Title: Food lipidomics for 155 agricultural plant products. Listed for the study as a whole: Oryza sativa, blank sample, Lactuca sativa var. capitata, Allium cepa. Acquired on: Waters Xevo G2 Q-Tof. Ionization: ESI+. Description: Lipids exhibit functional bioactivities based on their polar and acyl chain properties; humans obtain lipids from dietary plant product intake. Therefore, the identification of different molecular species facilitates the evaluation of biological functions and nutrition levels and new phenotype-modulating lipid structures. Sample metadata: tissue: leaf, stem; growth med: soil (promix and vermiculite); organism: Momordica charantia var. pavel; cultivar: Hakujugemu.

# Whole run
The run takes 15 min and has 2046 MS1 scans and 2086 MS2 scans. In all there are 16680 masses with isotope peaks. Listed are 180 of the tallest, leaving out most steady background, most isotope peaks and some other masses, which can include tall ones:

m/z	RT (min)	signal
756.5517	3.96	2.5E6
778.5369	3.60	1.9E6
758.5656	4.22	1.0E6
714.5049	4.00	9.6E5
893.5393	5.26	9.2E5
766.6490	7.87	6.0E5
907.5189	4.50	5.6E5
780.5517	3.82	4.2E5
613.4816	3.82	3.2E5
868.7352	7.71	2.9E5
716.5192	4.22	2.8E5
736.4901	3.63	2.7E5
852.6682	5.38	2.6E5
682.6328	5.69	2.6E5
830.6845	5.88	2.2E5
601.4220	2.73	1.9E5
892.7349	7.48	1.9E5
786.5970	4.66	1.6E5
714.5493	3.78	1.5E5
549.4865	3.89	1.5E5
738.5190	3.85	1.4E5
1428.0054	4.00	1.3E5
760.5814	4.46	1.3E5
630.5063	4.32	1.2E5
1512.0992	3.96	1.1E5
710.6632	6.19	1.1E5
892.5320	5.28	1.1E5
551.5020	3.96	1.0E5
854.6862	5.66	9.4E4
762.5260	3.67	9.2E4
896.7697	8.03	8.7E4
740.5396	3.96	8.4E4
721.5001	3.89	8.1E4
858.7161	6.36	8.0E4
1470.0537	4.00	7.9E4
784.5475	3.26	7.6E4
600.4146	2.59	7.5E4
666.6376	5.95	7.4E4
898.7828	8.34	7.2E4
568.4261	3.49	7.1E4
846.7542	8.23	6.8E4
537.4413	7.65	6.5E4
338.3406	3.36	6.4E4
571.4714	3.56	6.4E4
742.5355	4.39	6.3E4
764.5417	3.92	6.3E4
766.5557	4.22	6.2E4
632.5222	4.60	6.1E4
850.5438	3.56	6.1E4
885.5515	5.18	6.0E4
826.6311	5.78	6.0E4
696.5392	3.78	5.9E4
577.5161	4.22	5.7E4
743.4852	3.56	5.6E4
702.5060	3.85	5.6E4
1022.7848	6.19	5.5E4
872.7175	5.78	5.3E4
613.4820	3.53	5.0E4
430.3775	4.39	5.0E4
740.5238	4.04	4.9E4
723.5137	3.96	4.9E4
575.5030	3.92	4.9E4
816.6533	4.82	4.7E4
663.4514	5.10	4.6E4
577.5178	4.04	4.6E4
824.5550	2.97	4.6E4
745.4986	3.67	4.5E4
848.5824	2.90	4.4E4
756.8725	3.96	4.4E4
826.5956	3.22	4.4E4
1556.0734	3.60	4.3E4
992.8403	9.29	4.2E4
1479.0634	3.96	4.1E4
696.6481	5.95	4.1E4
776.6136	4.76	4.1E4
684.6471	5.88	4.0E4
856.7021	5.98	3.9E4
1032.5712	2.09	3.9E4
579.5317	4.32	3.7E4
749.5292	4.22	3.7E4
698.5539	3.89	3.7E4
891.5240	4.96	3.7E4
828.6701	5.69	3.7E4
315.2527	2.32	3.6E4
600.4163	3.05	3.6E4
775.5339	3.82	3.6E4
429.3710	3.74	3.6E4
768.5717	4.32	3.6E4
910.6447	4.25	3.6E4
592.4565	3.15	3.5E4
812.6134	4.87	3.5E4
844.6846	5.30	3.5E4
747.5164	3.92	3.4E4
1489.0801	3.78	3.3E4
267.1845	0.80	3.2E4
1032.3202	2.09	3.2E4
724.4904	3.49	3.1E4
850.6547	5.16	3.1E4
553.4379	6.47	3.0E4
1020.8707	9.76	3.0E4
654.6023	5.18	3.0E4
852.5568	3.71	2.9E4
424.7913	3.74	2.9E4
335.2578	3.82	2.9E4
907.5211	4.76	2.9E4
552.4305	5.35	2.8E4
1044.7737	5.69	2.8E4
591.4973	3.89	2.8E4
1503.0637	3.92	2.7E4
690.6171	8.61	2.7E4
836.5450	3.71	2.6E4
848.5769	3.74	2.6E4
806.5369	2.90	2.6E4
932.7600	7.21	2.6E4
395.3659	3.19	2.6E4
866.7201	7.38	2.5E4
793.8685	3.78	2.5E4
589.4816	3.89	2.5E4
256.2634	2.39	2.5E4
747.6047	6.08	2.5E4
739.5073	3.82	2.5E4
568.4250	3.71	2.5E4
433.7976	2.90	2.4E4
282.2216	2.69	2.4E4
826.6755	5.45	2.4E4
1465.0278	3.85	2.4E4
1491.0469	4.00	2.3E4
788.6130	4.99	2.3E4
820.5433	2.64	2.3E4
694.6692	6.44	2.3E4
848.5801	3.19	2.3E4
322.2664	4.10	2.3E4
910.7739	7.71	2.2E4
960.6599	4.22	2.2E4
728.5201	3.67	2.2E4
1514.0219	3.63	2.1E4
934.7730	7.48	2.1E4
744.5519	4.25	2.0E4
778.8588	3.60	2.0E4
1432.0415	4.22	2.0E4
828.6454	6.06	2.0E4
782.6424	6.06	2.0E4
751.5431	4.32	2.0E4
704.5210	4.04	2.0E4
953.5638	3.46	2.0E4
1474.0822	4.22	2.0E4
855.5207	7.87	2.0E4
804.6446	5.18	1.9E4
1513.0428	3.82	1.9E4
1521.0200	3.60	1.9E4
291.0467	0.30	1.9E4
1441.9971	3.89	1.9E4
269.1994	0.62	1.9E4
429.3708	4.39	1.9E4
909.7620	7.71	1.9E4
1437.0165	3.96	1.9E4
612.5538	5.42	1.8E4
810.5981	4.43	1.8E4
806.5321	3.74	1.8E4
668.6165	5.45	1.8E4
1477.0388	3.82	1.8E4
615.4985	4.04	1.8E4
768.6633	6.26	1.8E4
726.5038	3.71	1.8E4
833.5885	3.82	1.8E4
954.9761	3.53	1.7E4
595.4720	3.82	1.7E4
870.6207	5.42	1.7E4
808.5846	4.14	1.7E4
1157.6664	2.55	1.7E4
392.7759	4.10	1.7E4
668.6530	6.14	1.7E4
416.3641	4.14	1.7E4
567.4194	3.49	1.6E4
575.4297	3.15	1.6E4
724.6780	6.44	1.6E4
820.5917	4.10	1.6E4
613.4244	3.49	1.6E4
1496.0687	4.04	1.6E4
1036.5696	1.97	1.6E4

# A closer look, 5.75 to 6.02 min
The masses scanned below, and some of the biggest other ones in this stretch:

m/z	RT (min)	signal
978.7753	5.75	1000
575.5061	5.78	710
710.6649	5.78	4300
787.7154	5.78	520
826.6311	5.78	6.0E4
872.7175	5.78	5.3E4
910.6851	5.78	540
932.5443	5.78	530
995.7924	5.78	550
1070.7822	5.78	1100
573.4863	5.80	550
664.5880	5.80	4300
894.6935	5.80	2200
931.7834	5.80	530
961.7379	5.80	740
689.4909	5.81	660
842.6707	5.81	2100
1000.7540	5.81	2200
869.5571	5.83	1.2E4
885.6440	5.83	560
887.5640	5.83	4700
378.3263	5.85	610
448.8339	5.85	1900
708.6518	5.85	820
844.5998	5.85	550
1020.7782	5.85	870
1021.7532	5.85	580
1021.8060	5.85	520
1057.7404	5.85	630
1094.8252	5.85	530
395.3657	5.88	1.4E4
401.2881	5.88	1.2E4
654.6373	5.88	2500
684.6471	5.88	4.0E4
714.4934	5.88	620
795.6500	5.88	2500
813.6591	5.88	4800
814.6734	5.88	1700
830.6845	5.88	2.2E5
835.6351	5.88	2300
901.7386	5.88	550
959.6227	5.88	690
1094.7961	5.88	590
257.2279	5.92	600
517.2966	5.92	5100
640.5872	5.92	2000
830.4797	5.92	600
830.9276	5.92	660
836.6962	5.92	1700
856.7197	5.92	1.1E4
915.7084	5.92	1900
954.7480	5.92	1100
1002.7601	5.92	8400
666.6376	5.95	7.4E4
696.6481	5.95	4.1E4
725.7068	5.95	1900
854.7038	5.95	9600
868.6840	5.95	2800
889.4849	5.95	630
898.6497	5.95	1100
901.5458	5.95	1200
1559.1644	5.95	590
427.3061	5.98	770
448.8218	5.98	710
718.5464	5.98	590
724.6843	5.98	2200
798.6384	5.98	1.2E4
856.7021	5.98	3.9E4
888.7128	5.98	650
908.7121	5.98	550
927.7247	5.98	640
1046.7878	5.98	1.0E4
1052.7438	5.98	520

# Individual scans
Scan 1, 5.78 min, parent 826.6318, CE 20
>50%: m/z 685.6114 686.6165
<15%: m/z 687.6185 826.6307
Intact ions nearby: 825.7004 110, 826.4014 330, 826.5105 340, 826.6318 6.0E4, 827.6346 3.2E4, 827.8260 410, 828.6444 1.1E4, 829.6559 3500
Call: phosphatidylethanolamine; PE 42:3; C47H88NO8P; [M+H]+. Only the total of carbons and double bonds is known.

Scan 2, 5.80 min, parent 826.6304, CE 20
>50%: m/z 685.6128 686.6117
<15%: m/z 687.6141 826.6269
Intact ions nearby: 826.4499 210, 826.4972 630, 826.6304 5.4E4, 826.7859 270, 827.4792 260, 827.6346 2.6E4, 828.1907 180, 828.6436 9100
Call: Lipid: PE 42:3 (C47H88NO8P, [M+H]+).

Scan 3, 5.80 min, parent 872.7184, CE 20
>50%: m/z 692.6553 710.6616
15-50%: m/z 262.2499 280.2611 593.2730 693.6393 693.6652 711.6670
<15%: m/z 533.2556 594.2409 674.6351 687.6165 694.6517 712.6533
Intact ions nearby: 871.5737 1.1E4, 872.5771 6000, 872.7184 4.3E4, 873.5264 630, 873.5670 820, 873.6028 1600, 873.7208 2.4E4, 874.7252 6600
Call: Likely formula C50H97NO10 ([M+H]+, ion C50H98NO10+). Class: Sphingolipids.

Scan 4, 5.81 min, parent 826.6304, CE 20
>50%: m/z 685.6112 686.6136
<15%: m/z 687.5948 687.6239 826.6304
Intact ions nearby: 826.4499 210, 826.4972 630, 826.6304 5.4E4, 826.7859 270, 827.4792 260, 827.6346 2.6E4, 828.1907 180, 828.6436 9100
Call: [M+H]+ of PE 42:3, C47H88NO8P (rule-based lipid annotation).

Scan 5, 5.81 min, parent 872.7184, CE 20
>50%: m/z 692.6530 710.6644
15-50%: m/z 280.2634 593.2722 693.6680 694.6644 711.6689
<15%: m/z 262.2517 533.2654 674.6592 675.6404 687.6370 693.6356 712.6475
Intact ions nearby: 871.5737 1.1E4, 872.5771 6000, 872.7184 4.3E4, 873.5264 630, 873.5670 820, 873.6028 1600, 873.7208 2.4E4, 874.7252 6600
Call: Likely formula C50H97NO10 ([M+H]+, ion C50H98NO10+).

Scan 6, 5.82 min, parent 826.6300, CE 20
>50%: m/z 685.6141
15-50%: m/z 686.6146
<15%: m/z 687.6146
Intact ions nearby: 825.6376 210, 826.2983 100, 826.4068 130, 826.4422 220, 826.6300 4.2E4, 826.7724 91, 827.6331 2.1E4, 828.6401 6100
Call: PE 42:3, C47H88NO8P, [M+H]+; phosphatidylethanolamine by its class-specific fragments.

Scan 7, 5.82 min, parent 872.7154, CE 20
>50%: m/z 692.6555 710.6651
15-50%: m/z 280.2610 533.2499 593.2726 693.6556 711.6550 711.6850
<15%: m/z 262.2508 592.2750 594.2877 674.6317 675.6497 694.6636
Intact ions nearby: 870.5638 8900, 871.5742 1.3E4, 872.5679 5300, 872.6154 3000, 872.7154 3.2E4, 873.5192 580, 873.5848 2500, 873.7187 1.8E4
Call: Likely formula C50H97NO10 ([M+H]+, ion C50H98NO10+). Class: Sphingolipids.

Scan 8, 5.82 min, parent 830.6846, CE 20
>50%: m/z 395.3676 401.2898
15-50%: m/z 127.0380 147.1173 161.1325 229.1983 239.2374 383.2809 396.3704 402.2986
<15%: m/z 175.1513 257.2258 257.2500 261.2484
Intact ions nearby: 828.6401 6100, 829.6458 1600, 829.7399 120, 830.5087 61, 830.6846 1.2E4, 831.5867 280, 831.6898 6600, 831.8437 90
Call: Ion formula C51H92NO7+; adduct and structure open. Class: Steroids and steroid derivatives.

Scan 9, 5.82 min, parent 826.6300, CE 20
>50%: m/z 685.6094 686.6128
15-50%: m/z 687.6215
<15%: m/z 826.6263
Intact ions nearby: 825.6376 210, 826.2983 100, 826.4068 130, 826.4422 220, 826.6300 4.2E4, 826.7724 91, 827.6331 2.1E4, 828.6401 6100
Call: phosphatidylethanolamine; PE 42:3; C47H88NO8P; [M+H]+.

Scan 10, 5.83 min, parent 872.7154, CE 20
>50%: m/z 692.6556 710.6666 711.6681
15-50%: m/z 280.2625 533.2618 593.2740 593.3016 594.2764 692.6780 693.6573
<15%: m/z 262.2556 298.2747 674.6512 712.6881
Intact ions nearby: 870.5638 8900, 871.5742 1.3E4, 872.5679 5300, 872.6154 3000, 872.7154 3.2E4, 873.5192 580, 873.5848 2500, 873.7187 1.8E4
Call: Likely formula C50H97NO10 ([M+H]+, ion C50H98NO10+). Class: Sphingolipids.

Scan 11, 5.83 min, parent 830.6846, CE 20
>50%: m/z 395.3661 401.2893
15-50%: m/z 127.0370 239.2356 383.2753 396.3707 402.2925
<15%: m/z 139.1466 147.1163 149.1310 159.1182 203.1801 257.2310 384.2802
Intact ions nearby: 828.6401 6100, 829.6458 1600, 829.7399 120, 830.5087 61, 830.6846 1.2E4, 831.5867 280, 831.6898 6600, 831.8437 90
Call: Assigned ions: 401.2893 C22H41O6+, 395.3661 C29H47+. [M+NH4]+ of C51H88O7; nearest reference CCCCCCCCCCCCCCCC(=O)OCC1OC(OC2CCC3(C)C(=CCC4C3CCC3(C)C(C(C)C=CC(CC)C(C)C)CCC43)C2)C(O)C(O)C1O, or a close isomer. Branching and double-bond position are not determined by this spectrum.

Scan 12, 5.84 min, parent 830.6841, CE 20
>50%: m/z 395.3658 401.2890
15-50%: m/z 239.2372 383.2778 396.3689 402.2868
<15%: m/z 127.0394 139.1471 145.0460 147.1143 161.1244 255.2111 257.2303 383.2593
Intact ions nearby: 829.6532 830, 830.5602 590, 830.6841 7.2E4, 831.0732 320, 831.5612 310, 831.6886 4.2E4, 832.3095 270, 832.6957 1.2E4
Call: C51H88O7, [M+NH4]+: CCCCCCCCCCCCCCCC(=O)OCC1OC(OC2CCC3(C)C(=CCC4C3CCC3(C)C(C(C)C=CC(CC)C(C)C)CCC43)C2)C(O)C(O)C1O or an isomer (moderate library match). Chain isomers are possible. (Lipids and lipid-like molecules > Steroids and steroid derivatives)

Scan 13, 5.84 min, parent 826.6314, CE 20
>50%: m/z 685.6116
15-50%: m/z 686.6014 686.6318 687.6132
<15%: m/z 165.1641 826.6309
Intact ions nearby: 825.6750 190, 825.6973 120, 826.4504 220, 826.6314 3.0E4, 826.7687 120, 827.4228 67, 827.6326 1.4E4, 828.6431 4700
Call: [M+H]+ of PE 42:3, C47H88NO8P (rule-based lipid annotation).

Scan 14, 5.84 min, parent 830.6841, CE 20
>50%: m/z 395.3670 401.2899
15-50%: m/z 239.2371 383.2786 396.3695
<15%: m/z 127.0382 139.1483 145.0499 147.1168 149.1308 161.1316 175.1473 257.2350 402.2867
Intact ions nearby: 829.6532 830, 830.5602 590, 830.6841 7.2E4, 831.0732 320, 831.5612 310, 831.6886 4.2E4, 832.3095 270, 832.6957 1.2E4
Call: [M+NH4]+ of C51H88O7; a weak lead is 16:0-Glc-Stigmasterol, CCCCCCCCCCCCCCCC(=O)OCC1OC(OC2CCC3(C)C(=CCC4C3CCC3(C)C(C(C)C=CC(CC)C(C)C)CCC43)C2)C(O)C(O)C1O or something close to it. Class: Steroids and steroid derivatives.

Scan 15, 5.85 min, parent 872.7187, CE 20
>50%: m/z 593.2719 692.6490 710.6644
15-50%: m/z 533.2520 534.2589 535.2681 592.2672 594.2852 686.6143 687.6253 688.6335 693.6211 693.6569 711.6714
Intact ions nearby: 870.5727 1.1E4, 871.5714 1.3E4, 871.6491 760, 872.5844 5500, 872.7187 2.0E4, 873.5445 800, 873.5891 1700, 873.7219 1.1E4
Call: Likely the lipid HexCer 44:1;O4 (C50H97NO10, [M+H]+). This scan alone may not settle the call.

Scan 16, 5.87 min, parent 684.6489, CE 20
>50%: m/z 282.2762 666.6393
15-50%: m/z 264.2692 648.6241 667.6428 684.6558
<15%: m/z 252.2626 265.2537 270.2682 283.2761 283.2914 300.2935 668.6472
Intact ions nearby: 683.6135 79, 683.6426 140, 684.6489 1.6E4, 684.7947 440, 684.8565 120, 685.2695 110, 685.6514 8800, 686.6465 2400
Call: Likely formula C42H85NO5 ([M+H]+, ion C42H86NO5+). Class: Sphingolipids.

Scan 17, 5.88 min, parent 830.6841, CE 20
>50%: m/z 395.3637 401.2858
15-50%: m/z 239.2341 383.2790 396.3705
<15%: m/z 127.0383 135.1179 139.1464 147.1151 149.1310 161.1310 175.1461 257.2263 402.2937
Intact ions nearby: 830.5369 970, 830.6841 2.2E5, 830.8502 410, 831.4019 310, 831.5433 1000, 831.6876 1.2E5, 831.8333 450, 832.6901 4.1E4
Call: Fragments: 395.3637 C29H47+, 383.2790 C22H39O5+, 161.1310 C12H17+. [M+NH4]+ of C51H88O7; a weak lead is 16:0-Glc-Stigmasterol, CCCCCCCCCCCCCCCC(=O)OCC1OC(OC2CCC3(C)C(=CCC4C3CCC3(C)C(C(C)C=CC(CC)C(C)C)CCC43)C2)C(O)C(O)C1O or something close to it. Class: Steroids and steroid derivatives.

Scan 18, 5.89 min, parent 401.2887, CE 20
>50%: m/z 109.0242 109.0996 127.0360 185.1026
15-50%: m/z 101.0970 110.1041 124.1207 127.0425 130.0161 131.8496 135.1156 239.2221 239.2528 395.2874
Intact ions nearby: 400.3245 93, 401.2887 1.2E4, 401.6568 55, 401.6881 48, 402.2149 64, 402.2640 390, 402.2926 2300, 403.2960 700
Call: Elutes with scan 11, whose fragments include this mass, so it may be a piece broken off in the ion source. From this scan alone: Ion formula C22H41O6+; adduct and structure open. May be an in-source fragment. Much of the strong signal is not assigned to this ion.

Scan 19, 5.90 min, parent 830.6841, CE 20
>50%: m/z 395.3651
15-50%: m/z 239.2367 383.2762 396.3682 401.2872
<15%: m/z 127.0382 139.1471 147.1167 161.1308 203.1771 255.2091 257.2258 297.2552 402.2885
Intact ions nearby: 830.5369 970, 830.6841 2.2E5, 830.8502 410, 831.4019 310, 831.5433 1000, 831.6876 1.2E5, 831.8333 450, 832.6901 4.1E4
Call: Fragment formulas: 395.3651 C29H47+, 257.2258 C19H29+, 239.2367 C16H31O+, 161.1308 C12H17+. [M+NH4]+ of C51H88O7; a weak lead is 16:0-Glc-Stigmasterol, CCCCCCCCCCCCCCCC(=O)OCC1OC(OC2CCC3(C)C(=CCC4C3CCC3(C)C(C(C)C=CC(CC)C(C)C)CCC43)C2)C(O)C(O)C1O or something close to it.

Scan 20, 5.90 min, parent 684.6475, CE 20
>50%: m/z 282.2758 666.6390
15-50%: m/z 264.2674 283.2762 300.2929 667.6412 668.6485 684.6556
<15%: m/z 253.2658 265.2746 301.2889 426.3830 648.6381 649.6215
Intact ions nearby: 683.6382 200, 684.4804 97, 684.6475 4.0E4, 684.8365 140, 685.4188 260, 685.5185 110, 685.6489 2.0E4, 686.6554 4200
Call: Peaks explained: 666.6390 C42H84NO4+, 264.2674 C18H34N+. Likely formula C42H85NO5 ([M+H]+, ion C42H86NO5+). Class: Sphingolipids.

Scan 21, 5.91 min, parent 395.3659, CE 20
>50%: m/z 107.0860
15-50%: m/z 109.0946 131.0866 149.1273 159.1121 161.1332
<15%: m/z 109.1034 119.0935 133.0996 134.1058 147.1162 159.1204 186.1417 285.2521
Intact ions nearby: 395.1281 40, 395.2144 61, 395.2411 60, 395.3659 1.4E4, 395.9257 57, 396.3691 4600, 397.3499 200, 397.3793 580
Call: Elutes with scan 11, which has this ion among its fragments, so it may be a piece broken off in the ion source. Without that clue: Ion formula probably C29H47+. Class: Steroids and steroid derivatives. May be an in-source fragment.

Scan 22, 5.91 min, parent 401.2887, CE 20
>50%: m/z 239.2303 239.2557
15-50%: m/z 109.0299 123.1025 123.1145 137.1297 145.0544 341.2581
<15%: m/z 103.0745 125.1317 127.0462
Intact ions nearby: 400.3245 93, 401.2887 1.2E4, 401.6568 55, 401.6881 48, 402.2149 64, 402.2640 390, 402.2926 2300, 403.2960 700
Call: Comes out with scan 11, whose fragments include this mass, so it may be a piece formed before the scan. Going by this scan only: Ion formula C22H41O6+; adduct and structure open. May be an in-source fragment. Much of the strong signal is not assigned to this ion.

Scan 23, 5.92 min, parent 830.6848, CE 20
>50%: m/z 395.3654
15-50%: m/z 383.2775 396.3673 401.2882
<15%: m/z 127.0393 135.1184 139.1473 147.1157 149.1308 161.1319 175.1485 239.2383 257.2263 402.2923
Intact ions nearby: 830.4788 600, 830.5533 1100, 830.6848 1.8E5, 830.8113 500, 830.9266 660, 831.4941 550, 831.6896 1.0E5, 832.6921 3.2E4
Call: [M+NH4]+ of C51H88O7; a weak lead is 16:0-Glc-Stigmasterol, CCCCCCCCCCCCCCCC(=O)OCC1OC(OC2CCC3(C)C(=CCC4C3CCC3(C)C(C(C)C=CC(CC)C(C)C)CCC43)C2)C(O)C(O)C1O or something close to it. Class: Steroids and steroid derivatives.

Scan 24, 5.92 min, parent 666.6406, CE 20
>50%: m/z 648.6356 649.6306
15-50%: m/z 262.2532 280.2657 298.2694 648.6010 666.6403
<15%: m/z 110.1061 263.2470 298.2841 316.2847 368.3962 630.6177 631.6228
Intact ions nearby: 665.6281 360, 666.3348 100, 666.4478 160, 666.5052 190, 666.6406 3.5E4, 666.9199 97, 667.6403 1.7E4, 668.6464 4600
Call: Tentatively the lipid Cer 42:1;O3 (C42H83NO4, [M+H]+).

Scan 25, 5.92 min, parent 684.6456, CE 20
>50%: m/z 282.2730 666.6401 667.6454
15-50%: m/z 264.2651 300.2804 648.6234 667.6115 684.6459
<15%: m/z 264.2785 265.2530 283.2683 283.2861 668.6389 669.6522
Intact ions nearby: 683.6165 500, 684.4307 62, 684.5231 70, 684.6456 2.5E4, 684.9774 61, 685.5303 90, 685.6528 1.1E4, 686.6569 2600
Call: Tentatively the lipid Cer 42:0;O4 (C42H85NO5, [M+H]+). This scan alone may not settle the call.

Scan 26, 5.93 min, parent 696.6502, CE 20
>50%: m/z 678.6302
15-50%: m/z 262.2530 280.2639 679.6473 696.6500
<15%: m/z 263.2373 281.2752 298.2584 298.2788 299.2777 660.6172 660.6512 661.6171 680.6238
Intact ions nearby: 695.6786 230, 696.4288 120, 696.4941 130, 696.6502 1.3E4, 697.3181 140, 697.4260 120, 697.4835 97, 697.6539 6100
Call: Ion formula C43H86NO5+; adduct and structure open. Class: Sphingolipids.

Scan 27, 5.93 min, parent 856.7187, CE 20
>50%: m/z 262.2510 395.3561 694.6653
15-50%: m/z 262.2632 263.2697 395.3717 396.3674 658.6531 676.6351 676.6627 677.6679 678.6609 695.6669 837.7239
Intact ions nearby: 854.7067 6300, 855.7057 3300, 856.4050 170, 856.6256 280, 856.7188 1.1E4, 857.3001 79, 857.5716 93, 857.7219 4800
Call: Ion formula probably C50H98NO9+. This scan alone may not settle the call.

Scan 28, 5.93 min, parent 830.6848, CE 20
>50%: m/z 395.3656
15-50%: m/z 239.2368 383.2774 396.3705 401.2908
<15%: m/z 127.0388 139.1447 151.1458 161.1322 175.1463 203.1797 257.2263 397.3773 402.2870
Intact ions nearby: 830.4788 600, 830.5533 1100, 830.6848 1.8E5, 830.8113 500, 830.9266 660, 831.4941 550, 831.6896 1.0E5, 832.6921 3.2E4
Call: Fragment formulas: 401.2908 C22H41O6+, 395.3656 C29H47+. [M+NH4]+ of C51H88O7; a weak lead is 16:0-Glc-Stigmasterol, CCCCCCCCCCCCCCCC(=O)OCC1OC(OC2CCC3(C)C(=CCC4C3CCC3(C)C(C(C)C=CC(CC)C(C)C)CCC43)C2)C(O)C(O)C1O or something close to it. Class: Steroids and steroid derivatives.

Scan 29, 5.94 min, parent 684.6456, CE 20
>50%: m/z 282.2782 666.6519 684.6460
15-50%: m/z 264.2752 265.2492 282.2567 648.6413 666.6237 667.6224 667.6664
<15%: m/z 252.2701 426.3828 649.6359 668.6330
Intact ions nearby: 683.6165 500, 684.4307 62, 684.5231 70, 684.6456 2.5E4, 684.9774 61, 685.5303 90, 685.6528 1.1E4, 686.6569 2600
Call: Ion formula C42H86NO5+; adduct and structure open. This scan alone may not settle the call. Much of the strong signal is not assigned to this ion.

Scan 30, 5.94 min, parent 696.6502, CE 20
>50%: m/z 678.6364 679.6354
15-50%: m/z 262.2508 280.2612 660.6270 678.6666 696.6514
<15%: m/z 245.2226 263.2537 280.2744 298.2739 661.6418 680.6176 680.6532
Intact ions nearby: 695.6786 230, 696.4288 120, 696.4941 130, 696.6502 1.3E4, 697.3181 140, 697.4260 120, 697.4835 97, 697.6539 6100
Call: Fragments: 680.6176 C42H82NO5+, 678.6364 C43H84NO4+, 660.6270 C43H82NO3+, 298.2739 C18H36NO2+, 280.2612 C18H34NO+, 262.2508 C18H32N+. Tentatively the lipid Cer 43:1;O4 (C43H85NO5, [M+H]+).

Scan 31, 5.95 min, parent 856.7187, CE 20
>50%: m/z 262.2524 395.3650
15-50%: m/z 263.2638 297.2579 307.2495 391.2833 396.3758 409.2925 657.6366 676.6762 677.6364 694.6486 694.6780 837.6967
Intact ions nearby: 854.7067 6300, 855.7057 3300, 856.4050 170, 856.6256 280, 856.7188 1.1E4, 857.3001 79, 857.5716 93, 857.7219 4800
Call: Ion formula probably C50H98NO9+. This scan alone may not settle the call.

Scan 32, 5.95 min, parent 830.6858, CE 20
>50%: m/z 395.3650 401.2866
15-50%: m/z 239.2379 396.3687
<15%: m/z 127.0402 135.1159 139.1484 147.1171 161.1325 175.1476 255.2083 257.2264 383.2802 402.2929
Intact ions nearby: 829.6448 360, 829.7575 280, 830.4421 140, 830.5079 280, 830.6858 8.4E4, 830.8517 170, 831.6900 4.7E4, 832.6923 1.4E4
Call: [M+NH4]+ of C51H88O7; a weak lead is 16:0-Glc-Stigmasterol, CCCCCCCCCCCCCCCC(=O)OCC1OC(OC2CCC3(C)C(=CCC4C3CCC3(C)C(C(C)C=CC(CC)C(C)C)CCC43)C2)C(O)C(O)C1O or something close to it. Class: Steroids and steroid derivatives.

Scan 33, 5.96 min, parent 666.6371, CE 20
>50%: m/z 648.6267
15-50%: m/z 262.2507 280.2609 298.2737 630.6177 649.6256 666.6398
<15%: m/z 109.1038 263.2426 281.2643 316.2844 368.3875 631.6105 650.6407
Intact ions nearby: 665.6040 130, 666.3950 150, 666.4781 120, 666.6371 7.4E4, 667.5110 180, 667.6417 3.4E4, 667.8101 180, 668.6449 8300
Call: Tentatively the lipid Cer 42:1;O3 (C42H83NO4, [M+H]+).

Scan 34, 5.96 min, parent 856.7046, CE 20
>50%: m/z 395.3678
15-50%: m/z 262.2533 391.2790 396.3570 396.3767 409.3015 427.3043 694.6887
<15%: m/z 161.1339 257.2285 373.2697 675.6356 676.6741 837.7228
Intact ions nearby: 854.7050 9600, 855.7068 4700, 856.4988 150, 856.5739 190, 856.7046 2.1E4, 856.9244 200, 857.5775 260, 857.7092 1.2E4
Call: Fragment formulas: 694.6887 C48H88NO+, 676.6741 C48H86N+, 395.3678 C29H47+, 262.2533 C18H32N+, 257.2285 C19H29+, 161.1339 C12H17+. Ion formula probably C53H94NO7+. Class: Steroids and steroid derivatives.

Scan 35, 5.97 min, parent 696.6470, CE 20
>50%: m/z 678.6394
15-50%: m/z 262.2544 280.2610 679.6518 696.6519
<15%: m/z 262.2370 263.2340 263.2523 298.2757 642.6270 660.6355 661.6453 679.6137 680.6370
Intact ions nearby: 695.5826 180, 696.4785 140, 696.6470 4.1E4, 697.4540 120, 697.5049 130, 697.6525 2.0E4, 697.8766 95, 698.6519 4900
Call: Likely formula C43H85NO5 ([M+H]+, ion C43H86NO5+). Class: Sphingolipids.

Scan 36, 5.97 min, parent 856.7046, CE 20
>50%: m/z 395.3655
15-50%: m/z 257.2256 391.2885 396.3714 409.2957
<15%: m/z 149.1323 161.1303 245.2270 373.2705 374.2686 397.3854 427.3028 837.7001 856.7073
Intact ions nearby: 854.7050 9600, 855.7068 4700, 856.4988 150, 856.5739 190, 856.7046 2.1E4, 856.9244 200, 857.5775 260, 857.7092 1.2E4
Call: Likely formula C53H90O7 ([M+NH4]+, ion C53H94NO7+). Class: Steroids and steroid derivatives. This scan alone may not settle the call.

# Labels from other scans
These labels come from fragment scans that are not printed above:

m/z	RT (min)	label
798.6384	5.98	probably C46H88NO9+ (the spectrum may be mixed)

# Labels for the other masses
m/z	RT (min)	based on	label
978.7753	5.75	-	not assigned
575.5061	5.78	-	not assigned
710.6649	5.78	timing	probably an in-source fragment of the molecule that gives 872.7175 (likely HexCer 44:1;O4)
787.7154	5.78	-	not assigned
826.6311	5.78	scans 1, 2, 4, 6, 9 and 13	PE 42:3, C47H88NO8P [M+H]+
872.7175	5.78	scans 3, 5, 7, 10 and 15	likely HexCer 44:1;O4, C50H97NO10 [M+H]+
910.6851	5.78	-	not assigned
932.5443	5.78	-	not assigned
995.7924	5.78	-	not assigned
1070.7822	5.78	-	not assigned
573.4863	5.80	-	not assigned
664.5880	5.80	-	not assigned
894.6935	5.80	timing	probably [M+Na]+ of the molecule that gives 872.7175 (likely HexCer 44:1;O4)
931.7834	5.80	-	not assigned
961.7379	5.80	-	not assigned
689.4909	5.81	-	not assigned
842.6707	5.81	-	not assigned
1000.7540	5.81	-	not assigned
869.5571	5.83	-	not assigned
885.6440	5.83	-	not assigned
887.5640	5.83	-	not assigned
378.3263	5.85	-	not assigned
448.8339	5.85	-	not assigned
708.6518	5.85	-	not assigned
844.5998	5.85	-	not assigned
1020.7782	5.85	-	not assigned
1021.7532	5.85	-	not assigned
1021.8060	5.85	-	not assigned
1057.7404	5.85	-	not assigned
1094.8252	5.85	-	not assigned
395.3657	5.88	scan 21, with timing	C29H47+, probably an in-source fragment of the molecule that gives 830.6845 (C51H88O7)
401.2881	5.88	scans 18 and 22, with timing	C22H41O6+, probably an in-source fragment of the molecule that gives 830.6845 (C51H88O7)
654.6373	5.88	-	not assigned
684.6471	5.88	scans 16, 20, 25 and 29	tentatively Cer 42:0;O4, C42H85NO5 [M+H]+
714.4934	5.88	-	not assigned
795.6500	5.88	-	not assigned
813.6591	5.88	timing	probably [M+H]+ of the molecule that gives 830.6845 (C51H88O7)
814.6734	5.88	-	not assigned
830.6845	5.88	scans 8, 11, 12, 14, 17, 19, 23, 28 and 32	tentatively CCCCCCCCCCCCCCCC(=O)OCC1OC(OC2CCC3(C)C(=CCC4C3CCC3(C)C(C(C)C=CC(CC)C(C)C)CCC43)C2)C(O)C(O)C1O or an isomer, C51H88O7 [M+NH4]+
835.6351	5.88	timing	probably [M+Na]+ of the molecule that gives 830.6845 (C51H88O7)
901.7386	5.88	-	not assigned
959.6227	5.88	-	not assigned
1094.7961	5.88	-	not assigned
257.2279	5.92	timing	probably an in-source fragment of the molecule that gives 830.6845 (C51H88O7)
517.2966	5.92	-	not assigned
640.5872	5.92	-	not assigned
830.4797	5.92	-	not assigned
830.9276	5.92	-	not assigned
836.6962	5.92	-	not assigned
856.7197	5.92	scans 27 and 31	tentatively C50H98NO9+
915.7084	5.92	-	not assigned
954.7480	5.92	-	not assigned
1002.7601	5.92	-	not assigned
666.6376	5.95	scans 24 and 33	tentatively Cer 42:1;O3, C42H83NO4 [M+H]+
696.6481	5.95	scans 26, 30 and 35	tentatively Cer 43:1;O4, C43H85NO5 [M+H]+
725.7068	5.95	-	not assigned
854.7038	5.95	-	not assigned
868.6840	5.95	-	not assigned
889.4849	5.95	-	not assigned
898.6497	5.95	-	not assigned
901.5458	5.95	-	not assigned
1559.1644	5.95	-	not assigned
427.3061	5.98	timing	probably an in-source fragment of the molecule that gives 856.7021 (C53H90O7)
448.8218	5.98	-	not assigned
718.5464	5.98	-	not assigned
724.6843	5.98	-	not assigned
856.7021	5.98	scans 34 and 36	probably C53H90O7 [M+NH4]+
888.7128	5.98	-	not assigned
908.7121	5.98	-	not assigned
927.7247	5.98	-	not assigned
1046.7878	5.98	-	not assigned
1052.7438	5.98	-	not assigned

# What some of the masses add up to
- At 5.78 min, 3 masses probably come from one molecule, likely HexCer 44:1;O4 (C50H97NO10): 872.7175 [M+H]+, 894.6935 [M+Na]+ and 710.6649 fragment.
- At 5.88 min, 6 masses probably come from one molecule, tentatively CCCCCCCCCCCCCCCC(=O)OCC1OC(OC2CCC3(C)C(=CCC4C3CCC3(C)C(C(C)C=CC(CC)C(C)C)CCC43)C2)C(O)C(O)C1O or an isomer (C51H88O7): 830.6845 [M+NH4]+, 813.6591 [M+H]+, 835.6351 [M+Na]+, 257.2279 fragment, 395.3657 fragment and 401.2881 fragment.
- At 5.98 min, 2 masses probably come from one molecule, C53H90O7: 856.7021 [M+NH4]+ and 427.3061 fragment.